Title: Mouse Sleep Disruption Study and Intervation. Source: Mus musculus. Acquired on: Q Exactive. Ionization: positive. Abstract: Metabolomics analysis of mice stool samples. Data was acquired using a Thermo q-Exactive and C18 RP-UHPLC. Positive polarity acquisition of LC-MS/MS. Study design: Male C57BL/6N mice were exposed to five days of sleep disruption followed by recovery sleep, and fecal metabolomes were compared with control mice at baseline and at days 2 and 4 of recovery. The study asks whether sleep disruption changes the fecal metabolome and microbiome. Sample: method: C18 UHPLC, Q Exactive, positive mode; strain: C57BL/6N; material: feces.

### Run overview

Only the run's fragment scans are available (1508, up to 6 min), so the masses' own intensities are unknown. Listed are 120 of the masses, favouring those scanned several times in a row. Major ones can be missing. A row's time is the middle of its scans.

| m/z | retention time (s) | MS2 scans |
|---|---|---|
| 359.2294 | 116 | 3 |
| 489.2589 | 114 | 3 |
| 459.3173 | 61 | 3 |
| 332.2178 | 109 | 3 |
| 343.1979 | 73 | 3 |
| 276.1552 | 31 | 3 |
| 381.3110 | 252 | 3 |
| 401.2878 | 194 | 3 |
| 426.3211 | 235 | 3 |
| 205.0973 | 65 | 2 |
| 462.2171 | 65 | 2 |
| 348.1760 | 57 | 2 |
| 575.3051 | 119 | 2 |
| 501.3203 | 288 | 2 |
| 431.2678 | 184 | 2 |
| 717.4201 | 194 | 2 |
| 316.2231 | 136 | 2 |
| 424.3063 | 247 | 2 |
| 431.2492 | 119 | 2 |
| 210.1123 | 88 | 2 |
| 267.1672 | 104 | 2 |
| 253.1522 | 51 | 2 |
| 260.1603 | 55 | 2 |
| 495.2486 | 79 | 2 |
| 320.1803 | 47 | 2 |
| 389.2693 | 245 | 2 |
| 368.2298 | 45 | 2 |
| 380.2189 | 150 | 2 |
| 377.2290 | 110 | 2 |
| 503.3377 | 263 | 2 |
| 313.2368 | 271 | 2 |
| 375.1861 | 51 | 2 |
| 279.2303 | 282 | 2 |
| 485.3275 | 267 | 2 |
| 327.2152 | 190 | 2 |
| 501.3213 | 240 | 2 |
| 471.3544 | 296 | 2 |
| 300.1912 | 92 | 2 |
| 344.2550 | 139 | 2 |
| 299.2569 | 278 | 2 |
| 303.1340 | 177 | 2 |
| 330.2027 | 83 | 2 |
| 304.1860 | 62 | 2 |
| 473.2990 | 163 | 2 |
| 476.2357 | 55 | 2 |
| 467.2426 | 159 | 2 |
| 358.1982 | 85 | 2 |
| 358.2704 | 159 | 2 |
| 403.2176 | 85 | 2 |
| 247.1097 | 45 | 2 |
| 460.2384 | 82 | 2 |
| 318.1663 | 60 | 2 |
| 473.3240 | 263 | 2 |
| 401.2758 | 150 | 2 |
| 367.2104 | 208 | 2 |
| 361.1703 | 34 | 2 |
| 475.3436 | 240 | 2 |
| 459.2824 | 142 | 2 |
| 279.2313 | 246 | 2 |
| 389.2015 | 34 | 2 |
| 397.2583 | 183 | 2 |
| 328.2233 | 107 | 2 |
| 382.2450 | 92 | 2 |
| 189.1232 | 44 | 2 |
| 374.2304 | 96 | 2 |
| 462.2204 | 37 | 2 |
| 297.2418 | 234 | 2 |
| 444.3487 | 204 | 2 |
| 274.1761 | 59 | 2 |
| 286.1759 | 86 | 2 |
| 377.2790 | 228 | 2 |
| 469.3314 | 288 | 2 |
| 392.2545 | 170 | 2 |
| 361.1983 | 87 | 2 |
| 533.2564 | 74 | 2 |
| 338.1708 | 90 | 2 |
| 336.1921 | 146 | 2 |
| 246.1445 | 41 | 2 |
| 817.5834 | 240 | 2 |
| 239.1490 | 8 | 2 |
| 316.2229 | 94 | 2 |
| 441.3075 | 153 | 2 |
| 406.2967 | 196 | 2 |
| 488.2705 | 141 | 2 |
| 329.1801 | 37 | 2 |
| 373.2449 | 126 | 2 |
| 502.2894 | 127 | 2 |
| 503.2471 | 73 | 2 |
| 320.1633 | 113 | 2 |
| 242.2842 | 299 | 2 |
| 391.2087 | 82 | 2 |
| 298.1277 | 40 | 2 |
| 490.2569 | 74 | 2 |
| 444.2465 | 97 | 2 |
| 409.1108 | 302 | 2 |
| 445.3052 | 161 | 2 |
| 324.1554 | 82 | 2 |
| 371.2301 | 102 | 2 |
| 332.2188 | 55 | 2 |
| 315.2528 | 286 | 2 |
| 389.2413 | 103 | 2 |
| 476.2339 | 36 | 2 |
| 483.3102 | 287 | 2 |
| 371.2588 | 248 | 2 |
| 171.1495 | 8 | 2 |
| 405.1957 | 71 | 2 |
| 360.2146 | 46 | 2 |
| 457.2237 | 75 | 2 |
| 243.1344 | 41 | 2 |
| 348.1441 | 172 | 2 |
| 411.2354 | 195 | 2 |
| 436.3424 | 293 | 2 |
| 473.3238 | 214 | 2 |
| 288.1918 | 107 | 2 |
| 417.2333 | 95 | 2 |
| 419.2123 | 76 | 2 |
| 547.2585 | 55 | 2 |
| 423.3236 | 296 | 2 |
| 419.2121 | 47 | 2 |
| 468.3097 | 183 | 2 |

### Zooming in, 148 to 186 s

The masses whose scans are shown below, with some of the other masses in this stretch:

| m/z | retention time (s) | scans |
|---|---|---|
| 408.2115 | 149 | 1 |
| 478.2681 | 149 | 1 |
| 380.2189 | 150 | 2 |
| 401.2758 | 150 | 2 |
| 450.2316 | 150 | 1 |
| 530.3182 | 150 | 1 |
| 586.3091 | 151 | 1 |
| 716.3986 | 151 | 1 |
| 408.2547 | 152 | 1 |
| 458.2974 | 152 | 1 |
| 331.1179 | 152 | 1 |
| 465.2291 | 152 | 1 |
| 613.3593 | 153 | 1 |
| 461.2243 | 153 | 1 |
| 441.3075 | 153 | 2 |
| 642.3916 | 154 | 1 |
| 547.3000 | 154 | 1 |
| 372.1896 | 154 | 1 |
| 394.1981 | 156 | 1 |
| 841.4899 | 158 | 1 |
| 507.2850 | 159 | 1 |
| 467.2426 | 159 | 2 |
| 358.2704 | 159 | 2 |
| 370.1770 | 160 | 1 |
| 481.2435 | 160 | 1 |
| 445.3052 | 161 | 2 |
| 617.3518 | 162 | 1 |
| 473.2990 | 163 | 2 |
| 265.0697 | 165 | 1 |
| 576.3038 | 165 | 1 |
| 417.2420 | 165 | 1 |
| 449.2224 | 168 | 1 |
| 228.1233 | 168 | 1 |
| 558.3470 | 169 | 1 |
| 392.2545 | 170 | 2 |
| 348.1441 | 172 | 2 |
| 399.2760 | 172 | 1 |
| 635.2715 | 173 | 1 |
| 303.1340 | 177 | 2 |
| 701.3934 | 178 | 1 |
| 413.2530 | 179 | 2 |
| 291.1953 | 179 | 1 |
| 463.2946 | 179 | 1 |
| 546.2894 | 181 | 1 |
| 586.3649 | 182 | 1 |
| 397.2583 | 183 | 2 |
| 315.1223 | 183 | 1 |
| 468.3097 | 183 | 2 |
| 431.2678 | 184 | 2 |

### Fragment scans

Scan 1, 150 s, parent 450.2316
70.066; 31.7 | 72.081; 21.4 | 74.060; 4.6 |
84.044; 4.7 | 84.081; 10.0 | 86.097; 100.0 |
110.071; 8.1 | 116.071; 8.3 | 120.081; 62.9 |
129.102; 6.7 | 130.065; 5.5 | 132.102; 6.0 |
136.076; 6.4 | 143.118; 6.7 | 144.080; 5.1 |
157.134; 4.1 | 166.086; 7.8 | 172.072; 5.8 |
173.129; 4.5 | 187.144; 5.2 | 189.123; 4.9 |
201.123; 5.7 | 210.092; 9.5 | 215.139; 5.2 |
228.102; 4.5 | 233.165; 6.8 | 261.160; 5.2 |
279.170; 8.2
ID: Ion C21H32N5O6+, likely [M+H]+ of C21H31N5O6; structure open. A better scan would help confirm this.
Fragment ions: 70.066 = C4H8N+; 72.081 = C4H10N+; 74.060 = C3H8NO+; 84.044 = C4H6NO+; 84.081 = C5H10N+; 86.097 = C5H12N+; 110.071 = C5H8N3+; 116.071 = C5H10NO2+; 129.102 = C6H13N2O+; 130.065 = C9H8N+; 132.102 = C6H14NO2+; 136.076 = C8H10NO+; 143.118 = C7H15N2O+; 144.080 = C10H10N+; 157.134 = C8H17N2O+; 166.086 = C9H12NO2+; 172.072 = C6H10N3O3+; 173.129 = C8H17N2O2+; 187.144 = C9H19N2O2+; 189.123 = C8H17N2O3+; 201.123 = C9H17N2O3+; 210.092 = C14H12NO+; 215.139 = C10H19N2O3+; 228.102 = C14H14NO2+; 233.165 = C14H21N2O+; 261.160 = C15H21N2O2+; 279.170 = C15H23N2O3+

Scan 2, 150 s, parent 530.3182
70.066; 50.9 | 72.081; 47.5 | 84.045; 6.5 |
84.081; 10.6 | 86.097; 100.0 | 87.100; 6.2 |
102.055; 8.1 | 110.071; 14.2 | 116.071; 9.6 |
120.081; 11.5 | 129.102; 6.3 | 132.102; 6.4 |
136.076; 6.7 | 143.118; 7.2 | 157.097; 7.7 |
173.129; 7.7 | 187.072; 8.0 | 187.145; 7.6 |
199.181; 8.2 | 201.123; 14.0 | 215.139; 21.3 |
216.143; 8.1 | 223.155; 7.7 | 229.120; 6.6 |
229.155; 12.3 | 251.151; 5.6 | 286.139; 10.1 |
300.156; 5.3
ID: Ion C24H44N5O8+, likely [M+H]+ of C24H43N5O8; structure open. A better scan would help confirm this.
Fragment ions: 70.066 = C4H8N+; 72.081 = C4H10N+; 84.045 = C4H6NO+; 84.081 = C5H10N+; 86.097 = C5H12N+; 102.055 = C4H8NO2+; 110.071 = C5H8N3+; 116.071 = C5H10NO2+; 129.102 = C6H13N2O+; 132.102 = C6H14NO2+; 136.076 = C8H10NO+; 143.118 = C7H15N2O+; 157.097 = C7H13N2O2+; 173.129 = C8H17N2O2+; 187.072 = C7H11N2O4+; 187.145 = C9H19N2O2+; 199.181 = C11H23N2O+; 201.123 = C9H17N2O3+; 215.139 = C10H19N2O3+; 229.120 = C10H17N2O4+; 229.155 = C11H21N2O3+; 286.139 = C12H20N3O5+; 300.156 = C13H22N3O5+

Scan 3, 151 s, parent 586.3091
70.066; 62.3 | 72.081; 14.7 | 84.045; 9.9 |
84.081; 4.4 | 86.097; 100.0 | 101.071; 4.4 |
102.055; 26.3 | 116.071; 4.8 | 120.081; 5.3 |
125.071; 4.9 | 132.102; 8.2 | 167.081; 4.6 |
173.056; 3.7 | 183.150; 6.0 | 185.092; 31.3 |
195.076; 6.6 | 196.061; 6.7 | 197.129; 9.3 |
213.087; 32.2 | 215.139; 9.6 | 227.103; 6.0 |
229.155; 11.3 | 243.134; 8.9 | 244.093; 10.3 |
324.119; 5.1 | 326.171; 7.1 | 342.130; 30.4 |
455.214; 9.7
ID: [M+H]+ of C26H43N5O10; a weak lead is CCC(C)C(NC(=O)C(CC(=O)O)NC(=O)C(NC(=O)C1CCCN1C(=O)C(N)CCC(=O)O)C(C)CC)C(=O)O or something close to it. Class: Polypeptides.
Fragment ions: 70.066 = C4H8N+; 72.081 = C4H10N+; 84.045 = C4H6NO+; 84.081 = C5H10N+; 86.097 = C5H12N+; 101.071 = C4H9N2O+; 102.055 = C4H8NO2+; 116.071 = C5H10NO2+; 125.071 = C6H9N2O+; 132.102 = C6H14NO2+; 167.081 = C8H11N2O2+; 183.150 = C10H19N2O+; 185.092 = C8H13N2O3+; 195.076 = C9H11N2O3+; 197.129 = C10H17N2O2+; 213.087 = C9H13N2O4+; 215.139 = C10H19N2O3+; 227.103 = C10H15N2O4+; 229.155 = C11H21N2O3+; 243.134 = C11H19N2O4+; 244.093 = C9H14N3O5+; 324.119 = C14H18N3O6+; 326.171 = C15H24N3O5+; 342.130 = C14H20N3O7+; 455.214 = C20H31N4O8+

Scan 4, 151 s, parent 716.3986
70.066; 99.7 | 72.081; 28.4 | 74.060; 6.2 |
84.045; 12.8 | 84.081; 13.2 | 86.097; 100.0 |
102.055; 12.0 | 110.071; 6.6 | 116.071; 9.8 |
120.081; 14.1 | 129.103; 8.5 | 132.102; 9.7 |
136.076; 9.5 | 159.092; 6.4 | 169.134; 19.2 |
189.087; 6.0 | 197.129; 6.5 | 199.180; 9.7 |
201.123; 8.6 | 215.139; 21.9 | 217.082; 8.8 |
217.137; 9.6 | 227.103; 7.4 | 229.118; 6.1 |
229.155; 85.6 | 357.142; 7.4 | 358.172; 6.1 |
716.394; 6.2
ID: By mass alone: 159.092 C10H11N2+, 116.071 C5H10NO2+, 102.055 C4H8NO2+, 86.097 C5H12N+, 84.081 C5H10N+, 84.045 C4H6NO+, 74.060 C3H8NO+, 72.081 C4H10N+, 70.066 C4H8N+. No confident formula. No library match.

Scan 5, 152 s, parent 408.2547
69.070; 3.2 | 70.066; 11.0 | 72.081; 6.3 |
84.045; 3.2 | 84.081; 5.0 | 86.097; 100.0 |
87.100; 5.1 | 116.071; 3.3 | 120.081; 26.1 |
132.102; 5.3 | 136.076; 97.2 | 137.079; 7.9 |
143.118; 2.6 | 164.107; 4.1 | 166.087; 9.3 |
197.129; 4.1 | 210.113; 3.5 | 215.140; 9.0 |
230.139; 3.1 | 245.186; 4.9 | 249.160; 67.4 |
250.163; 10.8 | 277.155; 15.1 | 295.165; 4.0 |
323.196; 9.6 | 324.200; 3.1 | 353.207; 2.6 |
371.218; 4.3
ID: By mass alone: 86.097 C5H12N+, 84.081 C5H10N+, 72.081 C4H10N+, 70.066 C4H8N+. No confident formula. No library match.

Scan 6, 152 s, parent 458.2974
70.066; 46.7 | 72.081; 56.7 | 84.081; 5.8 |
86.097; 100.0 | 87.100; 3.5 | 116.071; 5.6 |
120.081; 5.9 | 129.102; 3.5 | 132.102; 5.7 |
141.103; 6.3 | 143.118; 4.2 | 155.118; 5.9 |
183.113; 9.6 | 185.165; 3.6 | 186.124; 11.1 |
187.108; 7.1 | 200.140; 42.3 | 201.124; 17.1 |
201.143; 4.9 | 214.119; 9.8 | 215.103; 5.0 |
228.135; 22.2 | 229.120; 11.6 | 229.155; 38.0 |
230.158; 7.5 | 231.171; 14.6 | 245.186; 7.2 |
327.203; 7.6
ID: Ion C21H40N5O6+, likely [M+H]+ of C21H39N5O6; structure open.
Fragment ions: 70.066 = C4H8N+; 72.081 = C4H10N+; 84.081 = C5H10N+; 86.097 = C5H12N+; 116.071 = C5H10NO2+; 132.102 = C6H14NO2+; 141.103 = C7H13N2O+; 143.118 = C7H15N2O+; 155.118 = C8H15N2O+; 183.113 = C9H15N2O2+; 186.124 = C8H16N3O2+; 187.108 = C8H15N2O3+; 200.140 = C9H18N3O2+; 201.124 = C9H17N2O3+; 214.119 = C9H16N3O3+; 215.103 = C9H15N2O4+; 228.135 = C10H18N3O3+; 229.120 = C10H17N2O4+; 229.155 = C11H21N2O3+; 231.171 = C11H23N2O3+; 245.186 = C12H25N2O3+; 327.203 = C15H27N4O4+

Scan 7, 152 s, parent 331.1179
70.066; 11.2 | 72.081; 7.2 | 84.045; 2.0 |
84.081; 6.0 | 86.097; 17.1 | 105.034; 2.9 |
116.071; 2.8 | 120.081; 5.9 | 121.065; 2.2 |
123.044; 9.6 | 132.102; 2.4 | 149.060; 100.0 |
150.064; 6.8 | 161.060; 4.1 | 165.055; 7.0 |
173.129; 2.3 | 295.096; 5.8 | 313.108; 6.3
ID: By mass alone: 86.097 C5H12N+, 84.081 C5H10N+, 72.081 C4H10N+, 70.066 C4H8N+. Candidate ion formulas, none certain: C10H25N2O6P2+ 0.19. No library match.

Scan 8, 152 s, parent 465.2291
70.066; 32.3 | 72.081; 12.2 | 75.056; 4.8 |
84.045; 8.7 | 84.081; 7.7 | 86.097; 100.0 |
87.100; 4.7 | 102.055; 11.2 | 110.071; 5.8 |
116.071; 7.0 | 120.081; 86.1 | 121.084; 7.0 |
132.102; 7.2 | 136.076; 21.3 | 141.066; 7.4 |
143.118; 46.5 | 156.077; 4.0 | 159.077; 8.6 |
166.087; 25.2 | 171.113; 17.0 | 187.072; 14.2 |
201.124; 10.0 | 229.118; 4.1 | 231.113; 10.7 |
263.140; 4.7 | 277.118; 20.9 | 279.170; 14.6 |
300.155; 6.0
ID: By mass alone: 141.066 C6H9N2O2+, 116.071 C5H10NO2+, 102.055 C4H8NO2+, 86.097 C5H12N+, 84.081 C5H10N+, 84.045 C4H6NO+, 72.081 C4H10N+, 70.066 C4H8N+. No confident formula. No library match.

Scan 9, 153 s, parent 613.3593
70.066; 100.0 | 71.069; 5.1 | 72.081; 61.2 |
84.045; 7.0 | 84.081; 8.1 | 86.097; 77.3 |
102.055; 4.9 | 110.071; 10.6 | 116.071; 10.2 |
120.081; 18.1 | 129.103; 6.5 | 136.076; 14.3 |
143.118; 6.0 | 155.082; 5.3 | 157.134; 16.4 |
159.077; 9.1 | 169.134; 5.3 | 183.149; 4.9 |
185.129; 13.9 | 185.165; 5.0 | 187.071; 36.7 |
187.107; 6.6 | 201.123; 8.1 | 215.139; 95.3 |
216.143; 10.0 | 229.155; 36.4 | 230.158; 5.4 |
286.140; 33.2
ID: By mass alone: 136.076 C8H10NO+, 129.103 C6H13N2O+, 116.071 C5H10NO2+, 86.097 C5H12N+, 84.081 C5H10N+, 84.045 C4H6NO+, 72.081 C4H10N+, 70.066 C4H8N+. No confident formula. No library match.

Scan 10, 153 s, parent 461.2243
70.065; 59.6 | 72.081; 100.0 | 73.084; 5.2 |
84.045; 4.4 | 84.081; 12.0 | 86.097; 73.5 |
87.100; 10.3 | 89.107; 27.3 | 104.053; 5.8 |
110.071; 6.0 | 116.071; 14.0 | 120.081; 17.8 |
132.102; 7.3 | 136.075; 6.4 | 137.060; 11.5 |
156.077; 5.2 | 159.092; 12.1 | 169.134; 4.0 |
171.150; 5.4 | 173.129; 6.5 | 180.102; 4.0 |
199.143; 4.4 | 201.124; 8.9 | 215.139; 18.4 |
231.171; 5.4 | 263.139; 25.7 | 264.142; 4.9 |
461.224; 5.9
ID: By mass alone: 159.092 C10H11N2+, 116.071 C5H10NO2+, 89.107 C4H13N2+, 86.097 C5H12N+, 84.081 C5H10N+, 72.081 C4H10N+, 70.065 C4H8N+. Candidate ion formulas, none certain: C19H33N4O9+ 0.09. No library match.

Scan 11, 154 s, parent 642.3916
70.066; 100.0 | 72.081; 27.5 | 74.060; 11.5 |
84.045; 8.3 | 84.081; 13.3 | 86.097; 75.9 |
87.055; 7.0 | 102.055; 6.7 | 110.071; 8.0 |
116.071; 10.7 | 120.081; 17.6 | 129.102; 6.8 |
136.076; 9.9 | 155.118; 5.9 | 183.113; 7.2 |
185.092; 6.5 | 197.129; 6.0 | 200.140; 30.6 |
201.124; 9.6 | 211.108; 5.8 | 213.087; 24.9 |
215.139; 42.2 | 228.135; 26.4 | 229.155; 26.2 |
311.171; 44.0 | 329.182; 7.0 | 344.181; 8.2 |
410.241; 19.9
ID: By mass alone: 116.071 C5H10NO2+, 102.055 C4H8NO2+, 87.055 C3H7N2O+, 86.097 C5H12N+, 84.081 C5H10N+, 84.045 C4H6NO+, 74.060 C3H8NO+, 72.081 C4H10N+, 70.066 C4H8N+. No confident formula. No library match.

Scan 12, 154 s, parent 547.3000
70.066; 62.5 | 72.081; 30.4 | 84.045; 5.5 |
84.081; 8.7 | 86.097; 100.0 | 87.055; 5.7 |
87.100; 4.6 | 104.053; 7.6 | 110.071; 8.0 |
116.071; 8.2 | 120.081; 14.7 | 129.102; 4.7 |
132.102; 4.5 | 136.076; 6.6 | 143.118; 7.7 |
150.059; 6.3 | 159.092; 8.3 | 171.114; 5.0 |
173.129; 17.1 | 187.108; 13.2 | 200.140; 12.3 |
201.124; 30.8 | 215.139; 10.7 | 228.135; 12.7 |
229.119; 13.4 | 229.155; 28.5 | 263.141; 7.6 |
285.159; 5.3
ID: By mass alone: 116.071 C5H10NO2+, 87.055 C3H7N2O+, 86.097 C5H12N+, 84.081 C5H10N+, 84.045 C4H6NO+, 72.081 C4H10N+, 70.066 C4H8N+. Candidate ion formulas, none certain: C29H43N2O8+ 0.13. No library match.

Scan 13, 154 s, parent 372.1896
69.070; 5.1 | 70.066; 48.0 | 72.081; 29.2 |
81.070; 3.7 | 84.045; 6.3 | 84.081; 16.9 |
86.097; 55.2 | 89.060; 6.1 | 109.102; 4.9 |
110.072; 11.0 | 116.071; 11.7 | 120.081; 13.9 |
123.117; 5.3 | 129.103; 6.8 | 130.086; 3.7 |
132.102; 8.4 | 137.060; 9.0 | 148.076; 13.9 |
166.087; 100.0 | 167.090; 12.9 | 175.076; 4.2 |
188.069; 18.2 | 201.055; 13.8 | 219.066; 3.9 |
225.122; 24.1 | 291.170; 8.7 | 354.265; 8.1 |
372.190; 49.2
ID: [M+Na]+ of C18H27N3O4; a weak lead is Ile-Ala-Phe, CCC(C)C(N)C(=O)NC(C)C(=O)NC(Cc1ccccc1)C(=O)O or something close to it.
Structure candidates for C18H27N3O4 [M+Na]+, most likely first: Ile-Ala-Phe, CCC(C)C(N)C(=O)NC(C)C(=O)NC(Cc1ccccc1)C(=O)O, p=0.11; not listed, p=0.89
Fragment ions: 69.070 = C5H9+; 70.066 = C4H8N+; 72.081 = C4H10N+; 84.045 = C4H6NO+; 84.081 = C5H10N+; 86.097 = C5H12N+; 109.102 = C8H13+; 110.072 = C5H8N3+; 116.071 = C5H10NO2+; 123.117 = C9H15+; 129.103 = C6H13N2O+; 132.102 = C6H14NO2+; 137.060 = C8H9O2+; 148.076 = C9H10NO+; 166.087 = C9H12NO2+; 175.076 = C11H11O2+; 188.069 = C9H11NNaO2+; 201.055 = C12H9O3+; 225.122 = C9H18N2NaO3+; 372.190 = precursor

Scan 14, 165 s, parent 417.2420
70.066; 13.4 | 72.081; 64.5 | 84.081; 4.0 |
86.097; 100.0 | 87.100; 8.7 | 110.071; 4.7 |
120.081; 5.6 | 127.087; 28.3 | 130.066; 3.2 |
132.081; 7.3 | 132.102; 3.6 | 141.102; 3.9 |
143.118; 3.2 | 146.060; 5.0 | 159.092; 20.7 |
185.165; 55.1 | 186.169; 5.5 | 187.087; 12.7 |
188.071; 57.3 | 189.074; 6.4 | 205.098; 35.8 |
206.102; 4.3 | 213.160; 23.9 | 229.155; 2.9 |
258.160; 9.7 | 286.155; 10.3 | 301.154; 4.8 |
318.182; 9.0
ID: By mass alone: 159.092 C10H11N2+, 132.081 C9H10N+, 86.097 C5H12N+, 72.081 C4H10N+, 70.066 C4H8N+. No confident formula. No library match.

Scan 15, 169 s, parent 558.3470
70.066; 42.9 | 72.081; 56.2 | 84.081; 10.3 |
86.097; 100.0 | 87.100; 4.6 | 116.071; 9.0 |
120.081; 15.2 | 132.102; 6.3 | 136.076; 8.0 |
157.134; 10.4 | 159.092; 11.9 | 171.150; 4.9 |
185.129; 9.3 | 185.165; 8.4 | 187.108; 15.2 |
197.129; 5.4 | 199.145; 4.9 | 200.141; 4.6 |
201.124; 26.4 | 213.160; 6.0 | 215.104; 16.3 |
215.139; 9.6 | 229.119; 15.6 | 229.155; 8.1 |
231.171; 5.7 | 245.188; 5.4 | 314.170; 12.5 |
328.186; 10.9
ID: Ion C26H48N5O8+, likely [M+H]+ of C26H47N5O8; structure open. A better scan would help confirm this.
Fragment ions: 70.066 = C4H8N+; 72.081 = C4H10N+; 84.081 = C5H10N+; 86.097 = C5H12N+; 116.071 = C5H10NO2+; 132.102 = C6H14NO2+; 136.076 = C8H10NO+; 157.134 = C8H17N2O+; 159.092 = C10H11N2+; 171.150 = C9H19N2O+; 185.129 = C9H17N2O2+; 185.165 = C10H21N2O+; 187.108 = C8H15N2O3+; 197.129 = C10H17N2O2+; 199.145 = C10H19N2O2+; 200.141 = C9H18N3O2+; 201.124 = C9H17N2O3+; 213.160 = C11H21N2O2+; 215.104 = C9H15N2O4+; 215.139 = C10H19N2O3+; 229.119 = C10H17N2O4+; 229.155 = C11H21N2O3+; 231.171 = C11H23N2O3+; 245.188 = C12H25N2O3+; 314.170 = C14H24N3O5+; 328.186 = C15H26N3O5+

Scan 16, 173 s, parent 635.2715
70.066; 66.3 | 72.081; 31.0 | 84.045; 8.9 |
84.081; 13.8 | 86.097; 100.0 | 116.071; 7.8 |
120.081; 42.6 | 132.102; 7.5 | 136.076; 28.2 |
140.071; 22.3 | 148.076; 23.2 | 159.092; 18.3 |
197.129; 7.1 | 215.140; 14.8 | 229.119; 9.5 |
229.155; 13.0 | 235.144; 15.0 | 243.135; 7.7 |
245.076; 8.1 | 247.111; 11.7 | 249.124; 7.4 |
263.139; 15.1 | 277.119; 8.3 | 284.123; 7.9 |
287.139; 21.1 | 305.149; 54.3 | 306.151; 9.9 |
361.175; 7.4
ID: By mass alone: 159.092 C10H11N2+, 116.071 C5H10NO2+, 86.097 C5H12N+, 84.081 C5H10N+, 84.045 C4H6NO+, 72.081 C4H10N+, 70.066 C4H8N+. No confident formula. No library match.

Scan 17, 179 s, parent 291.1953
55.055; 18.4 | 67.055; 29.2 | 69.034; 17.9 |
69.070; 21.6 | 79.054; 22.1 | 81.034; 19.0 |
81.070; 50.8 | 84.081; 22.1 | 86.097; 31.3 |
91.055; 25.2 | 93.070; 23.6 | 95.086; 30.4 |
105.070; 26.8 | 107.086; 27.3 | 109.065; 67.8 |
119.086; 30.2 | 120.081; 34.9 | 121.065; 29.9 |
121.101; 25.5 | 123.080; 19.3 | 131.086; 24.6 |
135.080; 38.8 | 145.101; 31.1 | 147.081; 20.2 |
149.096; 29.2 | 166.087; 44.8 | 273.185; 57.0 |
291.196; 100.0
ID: Mass differences fit H2O to 273.185. By mass alone: 145.101 C11H13+, 131.086 C10H11+, 121.101 C9H13+, 119.086 C9H11+, 107.086 C8H11+, 105.070 C8H9+, 95.086 C7H11+, 93.070 C7H9+, 91.055 C7H7+, 86.097 C5H12N+, 84.081 C5H10N+, 81.070 C6H9+, 79.054 C6H7+, 69.070 C5H9+, 69.034 C4H5O+, 67.055 C5H7+, 55.055 C4H7+. No confident formula. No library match.

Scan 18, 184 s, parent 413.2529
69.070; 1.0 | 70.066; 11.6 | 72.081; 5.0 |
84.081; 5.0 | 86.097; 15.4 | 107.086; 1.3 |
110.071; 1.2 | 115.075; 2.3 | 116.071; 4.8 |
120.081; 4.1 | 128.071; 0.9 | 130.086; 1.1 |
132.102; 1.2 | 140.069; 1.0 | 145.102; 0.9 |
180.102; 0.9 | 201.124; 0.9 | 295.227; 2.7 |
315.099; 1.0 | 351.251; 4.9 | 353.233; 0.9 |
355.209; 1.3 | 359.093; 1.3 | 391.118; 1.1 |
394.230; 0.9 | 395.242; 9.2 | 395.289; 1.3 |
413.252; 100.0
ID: Mass differences fit H2O to 395.242. By mass alone: 145.102 C11H13+, 128.071 C6H10NO2+, 116.071 C5H10NO2+, 107.086 C8H11+, 86.097 C5H12N+, 84.081 C5H10N+, 72.081 C4H10N+, 70.066 C4H8N+, 69.070 C5H9+. No confident formula. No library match.

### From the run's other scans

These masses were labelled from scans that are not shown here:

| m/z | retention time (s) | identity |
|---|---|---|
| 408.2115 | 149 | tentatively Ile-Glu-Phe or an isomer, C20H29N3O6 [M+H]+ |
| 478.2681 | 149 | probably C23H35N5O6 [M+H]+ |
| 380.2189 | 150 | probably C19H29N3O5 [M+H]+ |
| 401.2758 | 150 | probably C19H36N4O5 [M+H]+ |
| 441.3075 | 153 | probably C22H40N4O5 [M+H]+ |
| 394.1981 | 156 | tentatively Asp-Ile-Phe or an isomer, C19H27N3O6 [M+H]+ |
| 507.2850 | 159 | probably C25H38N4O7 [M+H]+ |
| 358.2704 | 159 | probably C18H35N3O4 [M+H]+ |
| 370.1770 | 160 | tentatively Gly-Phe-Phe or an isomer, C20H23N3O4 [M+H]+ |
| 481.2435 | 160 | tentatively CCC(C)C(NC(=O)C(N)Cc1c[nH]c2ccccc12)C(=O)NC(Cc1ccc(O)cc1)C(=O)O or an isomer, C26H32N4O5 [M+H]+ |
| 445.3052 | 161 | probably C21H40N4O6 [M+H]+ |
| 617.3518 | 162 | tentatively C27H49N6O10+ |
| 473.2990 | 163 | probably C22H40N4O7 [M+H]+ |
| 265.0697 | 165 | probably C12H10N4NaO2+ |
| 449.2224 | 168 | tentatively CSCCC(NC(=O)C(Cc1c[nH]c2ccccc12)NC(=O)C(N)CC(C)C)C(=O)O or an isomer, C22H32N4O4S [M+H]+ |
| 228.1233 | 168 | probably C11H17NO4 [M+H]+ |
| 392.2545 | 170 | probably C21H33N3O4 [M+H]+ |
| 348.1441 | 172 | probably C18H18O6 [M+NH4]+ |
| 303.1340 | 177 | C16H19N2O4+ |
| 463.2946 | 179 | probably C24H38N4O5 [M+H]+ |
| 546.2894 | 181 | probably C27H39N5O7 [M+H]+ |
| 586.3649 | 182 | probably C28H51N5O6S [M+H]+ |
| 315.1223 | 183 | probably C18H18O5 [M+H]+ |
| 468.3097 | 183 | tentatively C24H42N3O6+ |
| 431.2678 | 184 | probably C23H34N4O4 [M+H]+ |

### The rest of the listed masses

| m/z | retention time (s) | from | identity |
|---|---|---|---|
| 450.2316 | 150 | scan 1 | probably C21H31N5O6 [M+H]+ |
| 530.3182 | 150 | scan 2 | probably C24H43N5O8 [M+H]+ |
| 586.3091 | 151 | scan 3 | tentatively CCC(C)C(NC(=O)C(CC(=O)O)NC(=O)C(NC(=O)C1CCCN1C(=O)C(N)CCC(=O)O)C(C)CC)C(=O)O or an isomer, C26H43N5O10 [M+H]+ |
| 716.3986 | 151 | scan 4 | unassigned |
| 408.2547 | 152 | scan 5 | unassigned |
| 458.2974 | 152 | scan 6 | probably C21H39N5O6 [M+H]+ |
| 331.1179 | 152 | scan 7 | unassigned |
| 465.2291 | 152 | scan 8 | unassigned |
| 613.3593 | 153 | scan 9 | unassigned |
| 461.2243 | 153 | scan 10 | unassigned |
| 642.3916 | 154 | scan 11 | unassigned |
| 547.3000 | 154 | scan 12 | unassigned |
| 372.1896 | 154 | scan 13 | tentatively Ile-Ala-Phe or an isomer, C18H27N3O4 [M+Na]+ |
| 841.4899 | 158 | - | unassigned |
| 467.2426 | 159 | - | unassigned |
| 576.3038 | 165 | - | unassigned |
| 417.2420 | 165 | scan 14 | unassigned |
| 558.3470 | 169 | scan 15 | probably C26H47N5O8 [M+H]+ |
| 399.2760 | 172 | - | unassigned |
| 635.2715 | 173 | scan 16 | unassigned |
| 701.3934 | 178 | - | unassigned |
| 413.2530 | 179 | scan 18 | unassigned |
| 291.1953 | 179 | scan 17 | unassigned |
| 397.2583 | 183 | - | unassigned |